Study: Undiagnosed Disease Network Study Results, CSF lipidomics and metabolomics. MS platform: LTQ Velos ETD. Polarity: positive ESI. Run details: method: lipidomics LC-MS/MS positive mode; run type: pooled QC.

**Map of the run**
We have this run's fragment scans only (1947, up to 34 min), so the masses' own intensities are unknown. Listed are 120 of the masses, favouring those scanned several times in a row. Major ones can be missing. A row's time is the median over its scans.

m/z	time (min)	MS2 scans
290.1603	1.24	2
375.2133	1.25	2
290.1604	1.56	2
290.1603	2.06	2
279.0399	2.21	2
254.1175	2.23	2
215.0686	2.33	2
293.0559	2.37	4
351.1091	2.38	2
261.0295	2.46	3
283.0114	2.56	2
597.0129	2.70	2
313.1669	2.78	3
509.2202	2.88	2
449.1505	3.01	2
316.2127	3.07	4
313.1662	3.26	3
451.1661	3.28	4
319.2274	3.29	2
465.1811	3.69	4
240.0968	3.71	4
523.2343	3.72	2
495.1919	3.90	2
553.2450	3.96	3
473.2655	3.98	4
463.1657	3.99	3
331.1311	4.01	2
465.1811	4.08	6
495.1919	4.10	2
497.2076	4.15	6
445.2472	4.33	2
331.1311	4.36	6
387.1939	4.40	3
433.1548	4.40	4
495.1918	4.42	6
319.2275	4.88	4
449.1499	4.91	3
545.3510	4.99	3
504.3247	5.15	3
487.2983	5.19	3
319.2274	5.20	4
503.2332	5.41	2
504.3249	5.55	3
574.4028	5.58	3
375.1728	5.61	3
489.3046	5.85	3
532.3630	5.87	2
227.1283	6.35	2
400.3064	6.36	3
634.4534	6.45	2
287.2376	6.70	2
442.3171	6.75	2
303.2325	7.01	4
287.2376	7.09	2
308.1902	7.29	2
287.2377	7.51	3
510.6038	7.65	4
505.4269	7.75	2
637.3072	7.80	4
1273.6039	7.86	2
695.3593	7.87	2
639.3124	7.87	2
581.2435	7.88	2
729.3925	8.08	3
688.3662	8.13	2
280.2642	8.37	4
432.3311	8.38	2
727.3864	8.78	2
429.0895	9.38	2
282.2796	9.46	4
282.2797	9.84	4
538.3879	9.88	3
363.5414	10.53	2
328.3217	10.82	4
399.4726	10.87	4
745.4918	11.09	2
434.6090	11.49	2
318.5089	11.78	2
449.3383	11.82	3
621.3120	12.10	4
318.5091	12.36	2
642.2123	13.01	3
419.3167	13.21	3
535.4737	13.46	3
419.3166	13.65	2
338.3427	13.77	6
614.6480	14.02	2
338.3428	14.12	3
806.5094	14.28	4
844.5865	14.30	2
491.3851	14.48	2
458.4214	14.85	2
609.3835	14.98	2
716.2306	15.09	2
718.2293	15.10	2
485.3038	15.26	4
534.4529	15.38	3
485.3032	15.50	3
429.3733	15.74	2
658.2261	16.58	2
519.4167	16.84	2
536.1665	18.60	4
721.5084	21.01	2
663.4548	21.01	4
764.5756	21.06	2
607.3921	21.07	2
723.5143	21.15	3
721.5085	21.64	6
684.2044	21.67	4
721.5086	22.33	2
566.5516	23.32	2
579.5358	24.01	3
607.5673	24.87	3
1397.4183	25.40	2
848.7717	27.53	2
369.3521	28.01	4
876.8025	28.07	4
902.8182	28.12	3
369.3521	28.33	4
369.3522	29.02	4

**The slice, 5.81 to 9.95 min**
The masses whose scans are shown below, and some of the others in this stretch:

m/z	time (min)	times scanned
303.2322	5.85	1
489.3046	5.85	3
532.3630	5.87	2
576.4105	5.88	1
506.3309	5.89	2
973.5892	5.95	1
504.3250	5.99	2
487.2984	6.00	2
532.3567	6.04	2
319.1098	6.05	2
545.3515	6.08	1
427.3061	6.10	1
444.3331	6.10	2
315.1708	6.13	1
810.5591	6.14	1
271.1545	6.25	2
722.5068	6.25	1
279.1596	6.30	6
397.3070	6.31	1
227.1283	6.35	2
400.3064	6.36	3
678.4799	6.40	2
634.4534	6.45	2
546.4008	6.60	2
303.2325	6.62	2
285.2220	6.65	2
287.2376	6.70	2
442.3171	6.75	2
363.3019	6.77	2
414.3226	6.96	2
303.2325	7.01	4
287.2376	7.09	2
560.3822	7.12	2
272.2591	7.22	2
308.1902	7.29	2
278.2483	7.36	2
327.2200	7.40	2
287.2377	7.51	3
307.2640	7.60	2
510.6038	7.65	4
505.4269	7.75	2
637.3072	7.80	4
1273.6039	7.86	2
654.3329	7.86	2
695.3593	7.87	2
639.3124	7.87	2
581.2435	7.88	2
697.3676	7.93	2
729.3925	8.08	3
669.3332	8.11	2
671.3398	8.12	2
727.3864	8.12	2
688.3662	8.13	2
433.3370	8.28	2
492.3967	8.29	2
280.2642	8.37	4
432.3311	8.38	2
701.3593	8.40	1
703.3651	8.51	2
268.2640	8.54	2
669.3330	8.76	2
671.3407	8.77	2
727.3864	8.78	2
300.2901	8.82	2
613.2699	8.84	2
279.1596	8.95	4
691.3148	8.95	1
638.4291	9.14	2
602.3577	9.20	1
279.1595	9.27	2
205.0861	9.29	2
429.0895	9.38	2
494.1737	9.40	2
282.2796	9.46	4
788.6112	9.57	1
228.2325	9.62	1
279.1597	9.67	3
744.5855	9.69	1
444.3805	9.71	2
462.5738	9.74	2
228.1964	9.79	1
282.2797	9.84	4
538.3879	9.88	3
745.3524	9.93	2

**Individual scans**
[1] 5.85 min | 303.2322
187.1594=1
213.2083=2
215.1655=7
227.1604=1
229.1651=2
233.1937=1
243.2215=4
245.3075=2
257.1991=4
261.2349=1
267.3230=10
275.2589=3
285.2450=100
Ion formula probably C20H31O2+. A better scan would help confirm this. Much of the strong signal is not assigned to this ion.

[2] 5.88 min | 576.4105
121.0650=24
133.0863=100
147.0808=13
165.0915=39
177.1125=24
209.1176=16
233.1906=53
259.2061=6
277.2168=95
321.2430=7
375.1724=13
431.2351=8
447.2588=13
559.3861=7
Tentatively Anapoe-X-114, CC(C)(C)CC(C)(C)c1ccc(OCCOCCOCCOCCOCCOCCOCCOCCO)cc1 (C30H54O9, [M+NH4]+). Class: Benzene and substituted derivatives.
Possible structures for C30H54O9 [M+NH4]+ (probability):
- Anapoe-X-114, CC(C)(C)CC(C)(C)c1ccc(OCCOCCOCCOCCOCCOCCOCCOCCO)cc1, p=0.61
- none of these, p=0.39
Peaks:
- 559.3861 = C30H55O9+ (loss of NH3)
- 447.2588 = C22H39O9+
- 277.2168 = C18H29O2+
- 259.2061 = C18H27O+
- 233.1906 = C16H25O+
- 209.1176 = C12H17O3+
- 177.1125 = C8H17O4+
- 165.0915 = C10H13O2+
- 147.0808 = C10H11O+
- 133.0863 = C6H13O3+
- 121.0650 = C8H9O+

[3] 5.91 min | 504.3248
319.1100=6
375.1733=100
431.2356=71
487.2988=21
Ion formula probably C29H47NO4P+.
Possible structures for C29H43O4P [M+NH4]+ (probability):
- CC(C)(C)c1cc2c(c(C(C)(C)C)c1)OP(=O)(O)Oc1c(cc(C(C)(C)C)cc1C(C)(C)C)C2, p=0.47
- none of these, p=0.53
Peaks:
- 487.2988 = C29H44O4P+ (loss of NH3)
- 431.2356 = C25H36O4P+ (loss of C4H11N)
- 375.1733 = C21H28O4P+
- 319.1100 = C17H20O4P+

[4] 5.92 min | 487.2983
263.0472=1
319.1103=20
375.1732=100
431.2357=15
Tentatively CC(C)(C)c1cc2c(c(C(C)(C)C)c1)OP(=O)(O)Oc1c(cc(C(C)(C)C)cc1C(C)(C)C)C2 (C29H43O4P, [M+H]+). Class: Organic phosphoric acids and derivatives.
Possible structures for C29H43O4P [M+H]+ (probability):
- CC(C)(C)c1cc2c(c(C(C)(C)C)c1)OP(=O)(O)Oc1c(cc(C(C)(C)C)cc1C(C)(C)C)C2, p=0.54
- CC(C)(C)c1ccc2c(C(C)(C)C)c1Cc1c(C(C)(C)C)ccc(c1C(C)(C)C)OP(=O)(O)O2, p=0.04
- COP1(=O)Oc2c(cc(C(C)(C)C)cc2C(C)(C)C)-c2cc(C(C)(C)C)cc(C(C)(C)C)c2O1, p=0.04
- CC(C)(C)c1cc2c(c(C(C)(C)C)c1)Cc1c(cc(C(C)(C)C)cc1C(C)(C)C)OP(=O)(O)O2, p=0.04
- none of these, p=0.34
Peaks:
- 431.2357 = C25H36O4P+ (loss of C4H8)
- 375.1732 = C21H28O4P+
- 319.1103 = C17H20O4P+

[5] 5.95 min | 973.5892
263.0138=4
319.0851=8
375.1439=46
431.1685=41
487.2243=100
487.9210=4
Ion formula probably C58H87O8P2+. A better scan would help confirm this.

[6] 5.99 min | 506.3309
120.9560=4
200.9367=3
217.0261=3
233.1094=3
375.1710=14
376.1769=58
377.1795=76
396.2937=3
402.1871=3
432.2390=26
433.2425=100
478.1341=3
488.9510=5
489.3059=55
Ion formula probably C29H47NO4P+. The selected precursor is its M+2 isotope peak.

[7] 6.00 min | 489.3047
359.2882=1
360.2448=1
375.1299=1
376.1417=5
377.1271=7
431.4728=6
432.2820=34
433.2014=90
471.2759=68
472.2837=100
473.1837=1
Ion formula probably C29H44O4P+. The selected precursor is its M+2 isotope peak.

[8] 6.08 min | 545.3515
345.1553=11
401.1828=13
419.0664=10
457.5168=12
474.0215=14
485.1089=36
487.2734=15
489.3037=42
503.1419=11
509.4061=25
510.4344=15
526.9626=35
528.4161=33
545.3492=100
Ion formula probably C31H50N2O4P+. Another ion of the same compound would help confirm this. Much of the strong signal is not assigned to this ion.

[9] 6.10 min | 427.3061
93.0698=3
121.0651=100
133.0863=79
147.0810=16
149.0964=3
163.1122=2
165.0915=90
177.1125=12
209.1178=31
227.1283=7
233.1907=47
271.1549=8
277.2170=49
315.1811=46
Tentatively CC(C)(C)CC(C)(C)c1ccc(OCCOCCOCCOCCOCCO)cc1 (C24H42O6, [M+H]+). Class: Benzene and substituted derivatives.
Possible structures for C24H42O6 [M+H]+ (probability):
- CC(C)(C)CC(C)(C)c1ccc(OCCOCCOCCOCCOCCO)cc1, p=0.69
- CCCCCC(C)(C)c1ccc(OCCOCCOCCOCCOCCO)cc1, p=0.04
- none of these, p=0.27
Peaks:
- 315.1811 = C16H27O6+
- 277.2170 = C18H29O2+
- 271.1549 = C14H23O5+
- 233.1907 = C16H25O+
- 227.1283 = C12H19O4+
- 209.1178 = C12H17O3+
- 165.0915 = C10H13O2+
- 147.0810 = C10H11O+
- 121.0651 = C8H9O+

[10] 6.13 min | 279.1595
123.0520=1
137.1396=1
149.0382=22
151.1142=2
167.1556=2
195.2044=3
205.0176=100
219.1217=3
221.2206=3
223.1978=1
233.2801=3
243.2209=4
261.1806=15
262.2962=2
Ion formula C16H23O4+; adduct and structure open. A better scan would help confirm this. Much of the strong signal is not assigned to this ion.

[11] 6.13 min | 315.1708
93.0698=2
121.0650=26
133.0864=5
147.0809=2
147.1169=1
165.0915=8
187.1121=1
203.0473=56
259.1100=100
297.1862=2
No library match. Formula: undetermined. Fragments with one fitting formula: 165.0915 C10H13O2+, 121.0650 C8H9O+.

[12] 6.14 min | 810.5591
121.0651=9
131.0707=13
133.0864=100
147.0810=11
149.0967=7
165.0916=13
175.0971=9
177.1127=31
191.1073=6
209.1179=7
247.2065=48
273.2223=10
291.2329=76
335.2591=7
[M+NH4]+ of C41H76O14; a weak lead is CCCCCCCCCc1ccc(OCCOCCOCCOCCOCCOCCOCCOCCOCCOCCOCCOCCOCCO)cc1 or something close to it. Class: Phenol ethers.
Possible structures for C41H76O14 [M+NH4]+ (probability):
- CCCCCCCCCc1ccc(OCCOCCOCCOCCOCCOCCOCCOCCOCCOCCOCCOCCOCCO)cc1, p=0.38
- CCC(C)CCC(CC)c1ccc(OCCOCCOCCOCCOCCOCCOCCOCCOCCOCCOCCOCCOCCO)cc1, p=0.06
- CCCCCCC(C)(C)c1ccc(OCCOCCOCCOCCOCCOCCOCCOCCOCCOCCOCCOCCOCCO)cc1, p=0.05
- CCCCCC(C)(CC)c1ccc(OCCOCCOCCOCCOCCOCCOCCOCCOCCOCCOCCOCCOCCO)cc1, p=0.04
- none of these, p=0.47
Peaks:
- 335.2591 = C21H35O3+
- 291.2329 = C19H31O2+
- 273.2223 = C19H29O+
- 247.2065 = C17H27O+
- 209.1179 = C12H17O3+
- 191.1073 = C12H15O2+
- 177.1127 = C8H17O4+
- 175.0971 = C8H15O4+
- 165.0916 = C10H13O2+
- 149.0967 = C10H13O+
- 147.0810 = C10H11O+
- 133.0864 = C6H13O3+
- 131.0707 = C6H11O3+
- 121.0651 = C8H9O+

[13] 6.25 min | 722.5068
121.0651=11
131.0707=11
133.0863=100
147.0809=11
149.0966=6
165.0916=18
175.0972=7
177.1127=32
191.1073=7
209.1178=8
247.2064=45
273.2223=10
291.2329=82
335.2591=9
[M+NH4]+ of C37H68O12; a weak lead is CCCCCCCCCc1ccc(OCCOCCOCCOCCOCCOCCOCCOCCOCCOCCOCCO)cc1 or something close to it. Class: Phenol ethers.
Possible structures for C37H68O12 [M+NH4]+ (probability):
- CCCCCCCCCc1ccc(OCCOCCOCCOCCOCCOCCOCCOCCOCCOCCOCCO)cc1, p=0.39
- CCCCCCC(C)(C)c1ccc(OCCOCCOCCOCCOCCOCCOCCOCCOCCOCCOCCO)cc1, p=0.05
- CCC(C)CCC(CC)c1ccc(OCCOCCOCCOCCOCCOCCOCCOCCOCCOCCOCCO)cc1, p=0.05
- CCCCCC(C)(CC)c1ccc(OCCOCCOCCOCCOCCOCCOCCOCCOCCOCCOCCO)cc1, p=0.04
- none of these, p=0.47
Peaks:
- 335.2591 = C21H35O3+
- 291.2329 = C19H31O2+
- 273.2223 = C19H29O+
- 247.2064 = C17H27O+
- 209.1178 = C12H17O3+
- 191.1073 = C12H15O2+
- 177.1127 = C8H17O4+
- 175.0972 = C8H15O4+
- 165.0916 = C10H13O2+
- 149.0966 = C10H13O+
- 147.0809 = C10H11O+
- 133.0863 = C6H13O3+
- 131.0707 = C6H11O3+
- 121.0651 = C8H9O+

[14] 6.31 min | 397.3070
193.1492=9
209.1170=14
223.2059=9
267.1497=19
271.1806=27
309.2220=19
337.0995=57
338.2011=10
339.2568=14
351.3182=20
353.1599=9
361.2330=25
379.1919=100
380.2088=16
Ion formula C22H41N2O4+; adduct and structure open. Another ion of the same compound would help confirm this. Much of the strong signal is not assigned to this ion.

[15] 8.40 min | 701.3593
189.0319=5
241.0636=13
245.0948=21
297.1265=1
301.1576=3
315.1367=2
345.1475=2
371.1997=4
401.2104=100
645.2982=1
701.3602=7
Ion formula probably C35H59O10P2+.
Peaks:
- 701.3602 = C35H59O10P2+ precursor
- 401.2104 = C20H34O6P+
- 245.0948 = C11H18O4P+
- 241.0636 = C11H14O4P+
- 189.0319 = C7H10O4P+

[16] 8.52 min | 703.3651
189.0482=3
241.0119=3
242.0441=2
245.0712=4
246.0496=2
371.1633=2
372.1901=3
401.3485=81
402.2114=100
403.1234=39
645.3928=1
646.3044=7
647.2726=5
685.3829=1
Ion formula probably C35H59O10P2+. The selected precursor is its M+2 isotope peak.

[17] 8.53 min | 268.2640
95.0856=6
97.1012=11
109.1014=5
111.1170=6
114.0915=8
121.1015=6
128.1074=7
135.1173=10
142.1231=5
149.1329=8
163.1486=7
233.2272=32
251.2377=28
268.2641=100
Tentatively the lipid FA 17:1 amide (C17H33NO, [M+H]+).
Peaks:
- 268.2641 = C17H34NO+ precursor
- 251.2377 = C17H31O+ (loss of NH3)
- 233.2272 = C17H29+ (loss of H2O + NH3)
- 142.1231 = C8H16NO+
- 135.1173 = C10H15+
- 128.1074 = C7H14NO+
- 121.1015 = C9H13+
- 114.0915 = C6H12NO+
- 111.1170 = C8H15+
- 109.1014 = C8H13+
- 97.1012 = C7H13+
- 95.0856 = C7H11+

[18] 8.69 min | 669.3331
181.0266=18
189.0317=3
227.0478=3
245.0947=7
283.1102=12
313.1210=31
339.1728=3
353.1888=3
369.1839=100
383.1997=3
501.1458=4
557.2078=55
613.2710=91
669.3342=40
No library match. Candidate ion formulas, none certain: C34H55O9P2+ 0.20. Mass differences fit C4H8 to 613.2710.

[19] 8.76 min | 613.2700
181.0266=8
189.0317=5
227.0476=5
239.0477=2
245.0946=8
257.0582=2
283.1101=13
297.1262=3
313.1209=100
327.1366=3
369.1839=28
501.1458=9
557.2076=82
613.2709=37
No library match. Candidate ion formulas, none certain: C30H47O9P2+ 0.33. Mass differences fit C4H8 to 557.2076.

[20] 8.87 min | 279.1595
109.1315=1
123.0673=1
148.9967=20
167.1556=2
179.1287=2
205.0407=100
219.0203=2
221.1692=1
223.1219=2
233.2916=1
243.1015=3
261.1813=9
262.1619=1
Ion formula C16H23O4+; adduct and structure open. A better scan would help confirm this. Much of the strong signal is not assigned to this ion.

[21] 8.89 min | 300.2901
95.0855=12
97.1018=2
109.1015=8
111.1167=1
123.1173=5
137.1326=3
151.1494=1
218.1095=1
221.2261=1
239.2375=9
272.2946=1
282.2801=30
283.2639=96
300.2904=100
Likely Palmitoylethanolamide, CCCCCCCCCCCCCCCC(=O)NCCO or a close isomer (C18H37NO2, [M+H]+). Class: Organonitrogen compounds.
Peaks:
- 300.2904 = C18H38NO2+ precursor
- 283.2639 = C18H35O2+ (loss of NH3)
- 282.2801 = C18H36NO+ (loss of H2O)
- 239.2375 = C16H31O+ (loss of C2H7NO)
- 123.1173 = C9H15+
- 109.1015 = C8H13+
- 95.0855 = C7H11+

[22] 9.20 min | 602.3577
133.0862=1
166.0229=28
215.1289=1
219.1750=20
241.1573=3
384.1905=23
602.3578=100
Likely Cn1c(=O)n(Cc2cc(C(C)(C)C)c(O)c(C(C)(C)C)c2)c(=O)n(Cc2cc(C(C)(C)C)c(O)c(C(C)(C)C)c2)c1=O (C34H49N3O5, [M+Na]+). Class: Benzene and substituted derivatives.
Possible structures for C34H49N3O5 [M+Na]+ (probability):
- Cn1c(=O)n(Cc2cc(C(C)(C)C)c(O)c(C(C)(C)C)c2)c(=O)n(Cc2cc(C(C)(C)C)c(O)c(C(C)(C)C)c2)c1=O, p=0.77
- none of these, p=0.23
Peaks:
- 602.3578 = C34H49N3NaO5+ precursor
- 384.1905 = C19H27N3NaO4+
- 241.1573 = C15H22NaO+
- 219.1750 = C15H23O+
- 166.0229 = C4H5N3NaO3+

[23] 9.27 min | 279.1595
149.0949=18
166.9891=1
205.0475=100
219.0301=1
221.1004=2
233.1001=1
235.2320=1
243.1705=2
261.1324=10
Ion formula C16H23O4+; adduct and structure open. A better scan would help confirm this. Much of the strong signal is not assigned to this ion.

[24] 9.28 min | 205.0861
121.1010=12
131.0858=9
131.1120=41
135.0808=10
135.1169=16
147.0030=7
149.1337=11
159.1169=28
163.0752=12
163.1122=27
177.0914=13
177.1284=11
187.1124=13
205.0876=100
Ion formula probably C12H13O3+. A better scan would help confirm this.

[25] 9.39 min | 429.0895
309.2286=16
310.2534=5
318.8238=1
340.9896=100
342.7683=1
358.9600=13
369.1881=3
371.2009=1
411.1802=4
Likely siloxane background ion. A better scan would help confirm this.

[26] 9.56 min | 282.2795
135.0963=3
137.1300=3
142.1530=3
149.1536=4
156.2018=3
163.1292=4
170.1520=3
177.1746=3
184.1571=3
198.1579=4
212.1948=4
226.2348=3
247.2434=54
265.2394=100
Ion formula probably C18H36NO+.

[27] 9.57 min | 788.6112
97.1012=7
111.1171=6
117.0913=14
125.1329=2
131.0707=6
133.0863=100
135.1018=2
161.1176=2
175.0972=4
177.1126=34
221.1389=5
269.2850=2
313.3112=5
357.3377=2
[M+NH4]+ of C40H82O13; a weak lead is CCCCCCCCCCCCCCCCOCCOCCOCCOCCOCCOCCOCCOCCOCCOCCOCCOCCO or something close to it. Class: Organooxygen compounds.
Peaks:
- 313.3112 = C20H41O2+
- 221.1389 = C10H21O5+
- 177.1126 = C8H17O4+
- 133.0863 = C6H13O3+
- 131.0707 = C6H11O3+
- 117.0913 = C6H13O2+
- 111.1171 = C8H15+
- 97.1012 = C7H13+

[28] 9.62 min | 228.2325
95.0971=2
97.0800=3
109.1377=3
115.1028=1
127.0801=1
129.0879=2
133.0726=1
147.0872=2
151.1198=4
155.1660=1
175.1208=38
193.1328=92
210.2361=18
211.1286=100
Ion formula C14H30NO+; adduct and structure open. A better scan would help confirm this. Much of the strong signal is not assigned to this ion.

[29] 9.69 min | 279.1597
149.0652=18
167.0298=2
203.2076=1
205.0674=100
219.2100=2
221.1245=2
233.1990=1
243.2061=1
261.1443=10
Ion formula C16H23O4+; adduct and structure open. A better scan would help confirm this. Much of the strong signal is not assigned to this ion.

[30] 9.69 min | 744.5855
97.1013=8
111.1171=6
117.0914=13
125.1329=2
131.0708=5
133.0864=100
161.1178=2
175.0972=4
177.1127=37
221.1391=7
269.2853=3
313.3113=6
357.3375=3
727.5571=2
[M+NH4]+ of C38H78O12; a weak lead is CCCCCCCCCCCCCCCCOCCOCCOCCOCCOCCOCCOCCOCCOCCOCCOCCO or something close to it. Class: Organooxygen compounds. A better scan would help confirm this.
Peaks:
- 313.3113 = C20H41O2+
- 221.1391 = C10H21O5+
- 177.1127 = C8H17O4+
- 133.0864 = C6H13O3+
- 131.0708 = C6H11O3+
- 117.0914 = C6H13O2+
- 111.1171 = C8H15+
- 97.1013 = C7H13+

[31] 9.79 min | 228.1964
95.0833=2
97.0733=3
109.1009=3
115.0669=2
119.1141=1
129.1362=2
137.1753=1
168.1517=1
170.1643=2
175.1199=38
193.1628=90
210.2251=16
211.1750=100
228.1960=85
Ion formula C13H26NO2+; adduct and structure open. A better scan would help confirm this.

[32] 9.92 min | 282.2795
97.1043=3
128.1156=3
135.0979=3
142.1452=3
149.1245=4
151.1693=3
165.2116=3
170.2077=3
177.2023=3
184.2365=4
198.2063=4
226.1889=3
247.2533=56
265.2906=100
Ion formula C18H36NO+; adduct and structure open. A better scan would help confirm this. Much of the strong signal is not assigned to this ion.

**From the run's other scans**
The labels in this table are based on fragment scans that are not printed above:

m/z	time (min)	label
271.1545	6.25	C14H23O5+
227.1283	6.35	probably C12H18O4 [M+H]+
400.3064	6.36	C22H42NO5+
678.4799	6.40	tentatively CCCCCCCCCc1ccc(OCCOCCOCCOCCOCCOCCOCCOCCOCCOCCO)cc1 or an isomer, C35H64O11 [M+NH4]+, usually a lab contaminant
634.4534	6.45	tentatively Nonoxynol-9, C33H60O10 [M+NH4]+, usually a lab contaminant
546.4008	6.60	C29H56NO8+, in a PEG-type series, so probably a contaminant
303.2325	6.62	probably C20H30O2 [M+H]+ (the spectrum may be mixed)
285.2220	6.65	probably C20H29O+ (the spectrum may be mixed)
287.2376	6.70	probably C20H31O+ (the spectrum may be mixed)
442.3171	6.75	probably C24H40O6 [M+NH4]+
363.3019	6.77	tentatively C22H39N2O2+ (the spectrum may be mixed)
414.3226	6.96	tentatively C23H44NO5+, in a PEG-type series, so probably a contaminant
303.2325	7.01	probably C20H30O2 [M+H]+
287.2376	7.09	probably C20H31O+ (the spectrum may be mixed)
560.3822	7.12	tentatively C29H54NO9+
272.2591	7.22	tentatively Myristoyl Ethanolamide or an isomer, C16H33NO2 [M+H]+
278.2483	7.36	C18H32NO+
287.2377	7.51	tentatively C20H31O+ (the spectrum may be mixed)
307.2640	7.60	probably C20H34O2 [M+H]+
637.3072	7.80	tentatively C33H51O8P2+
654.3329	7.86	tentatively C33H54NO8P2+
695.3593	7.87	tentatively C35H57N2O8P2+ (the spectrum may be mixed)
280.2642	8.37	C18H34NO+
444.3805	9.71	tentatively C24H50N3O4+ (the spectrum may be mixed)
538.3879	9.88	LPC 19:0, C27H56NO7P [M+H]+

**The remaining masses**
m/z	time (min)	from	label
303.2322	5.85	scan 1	tentatively C20H31O2+ (the spectrum may be mixed)
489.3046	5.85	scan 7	perhaps an isotope peak of C29H44O4P+
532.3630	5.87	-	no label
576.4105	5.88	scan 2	tentatively Anapoe-X-114, C30H54O9 [M+NH4]+, usually a lab contaminant
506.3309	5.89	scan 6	perhaps an isotope peak of C29H47NO4P+
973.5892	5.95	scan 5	tentatively C58H87O8P2+
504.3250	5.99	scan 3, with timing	probably [M+NH4]+ of the molecule that gives 487.2984 (C29H43O4P), usually a lab contaminant
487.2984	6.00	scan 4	tentatively CC(C)(C)c1cc2c(c(C(C)(C)C)c1)OP(=O)(O)Oc1c(cc(C(C)(C)C)cc1C(C)(C)C)C2, C29H43O4P [M+H]+, usually a lab contaminant
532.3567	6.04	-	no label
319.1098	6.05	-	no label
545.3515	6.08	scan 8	tentatively C31H50N2O4P+ (the spectrum may be mixed)
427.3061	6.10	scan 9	tentatively CC(C)(C)CC(C)(C)c1ccc(OCCOCCOCCOCCOCCO)cc1, C24H42O6 [M+H]+, usually a lab contaminant
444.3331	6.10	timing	probably [M+NH4]+ of the molecule that gives 427.3061 (tentatively CC(C)(C)CC(C)(C)c1ccc(OCCOCCOCCOCCOCCO)cc1), usually a lab contaminant
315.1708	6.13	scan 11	no label
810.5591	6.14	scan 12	tentatively CCCCCCCCCc1ccc(OCCOCCOCCOCCOCCOCCOCCOCCOCCOCCOCCOCCOCCO)cc1 or an isomer, C41H76O14 [M+NH4]+, usually a lab contaminant
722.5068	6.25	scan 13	tentatively CCCCCCCCCc1ccc(OCCOCCOCCOCCOCCOCCOCCOCCOCCOCCOCCO)cc1 or an isomer, C37H68O12 [M+NH4]+, usually a lab contaminant
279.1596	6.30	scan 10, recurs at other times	probably C16H23O4+ (the spectrum may be mixed) (perhaps background, or a peak's tail)
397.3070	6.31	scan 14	probably C22H41N2O4+ (the spectrum may be mixed)
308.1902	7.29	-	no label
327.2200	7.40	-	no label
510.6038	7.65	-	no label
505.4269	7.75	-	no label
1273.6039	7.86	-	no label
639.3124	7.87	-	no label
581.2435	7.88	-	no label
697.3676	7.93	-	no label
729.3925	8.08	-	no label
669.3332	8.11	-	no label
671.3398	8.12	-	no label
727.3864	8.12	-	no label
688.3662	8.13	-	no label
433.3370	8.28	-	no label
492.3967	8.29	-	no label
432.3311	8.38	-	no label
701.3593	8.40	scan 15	tentatively C35H59O10P2+
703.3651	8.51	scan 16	perhaps an isotope peak of C35H59O10P2+
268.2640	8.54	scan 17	tentatively FA 17:1 amide, C17H33NO [M+H]+, usually a lab contaminant
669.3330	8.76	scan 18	no label
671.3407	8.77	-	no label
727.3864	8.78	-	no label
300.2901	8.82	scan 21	likely Palmitoylethanolamide or an isomer, C18H37NO2 [M+H]+
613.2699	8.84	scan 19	no label
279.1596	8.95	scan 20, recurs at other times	probably C16H23O4+ (the spectrum may be mixed) (perhaps background, or a peak's tail)
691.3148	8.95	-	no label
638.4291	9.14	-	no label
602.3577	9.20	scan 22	likely Cn1c(=O)n(Cc2cc(C(C)(C)C)c(O)c(C(C)(C)C)c2)c(=O)n(Cc2cc(C(C)(C)C)c(O)c(C(C)(C)C)c2)c1=O, C34H49N3O5 [M+Na]+, usually a lab contaminant
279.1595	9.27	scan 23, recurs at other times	probably C16H23O4+ (the spectrum may be mixed) (perhaps background, or a peak's tail)
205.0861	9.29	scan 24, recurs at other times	tentatively C12H13O3+ (perhaps background, or a peak's tail)
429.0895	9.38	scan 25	probably a siloxane background ion
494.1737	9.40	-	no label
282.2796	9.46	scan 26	tentatively C18H36NO+
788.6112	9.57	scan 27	tentatively CCCCCCCCCCCCCCCCOCCOCCOCCOCCOCCOCCOCCOCCOCCOCCOCCOCCO or an isomer, C40H82O13 [M+NH4]+, usually a lab contaminant
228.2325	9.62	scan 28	probably C14H30NO+ (the spectrum may be mixed)
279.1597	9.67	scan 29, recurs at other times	probably C16H23O4+ (the spectrum may be mixed) (perhaps background, or a peak's tail)
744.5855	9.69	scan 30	tentatively CCCCCCCCCCCCCCCCOCCOCCOCCOCCOCCOCCOCCOCCOCCOCCOCCO or an isomer, C38H78O12 [M+NH4]+, usually a lab contaminant
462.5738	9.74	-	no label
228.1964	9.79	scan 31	probably C13H26NO2+
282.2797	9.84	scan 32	probably C18H36NO+ (the spectrum may be mixed)
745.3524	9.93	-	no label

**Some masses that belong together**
- At 6.00 min, 2 masses probably come from one molecule, tentatively CC(C)(C)c1cc2c(c(C(C)(C)C)c1)OP(=O)(O)Oc1c(cc(C(C)(C)C)cc1C(C)(C)C)C2 (C29H43O4P), usually a lab contaminant: 487.2984 [M+H]+ and 504.3250 [M+NH4]+.
- At 6.10 min, 2 masses probably come from one molecule, tentatively CC(C)(C)CC(C)(C)c1ccc(OCCOCCOCCOCCOCCO)cc1 (C24H42O6), usually a lab contaminant: 427.3061 [M+H]+ and 444.3331 [M+NH4]+.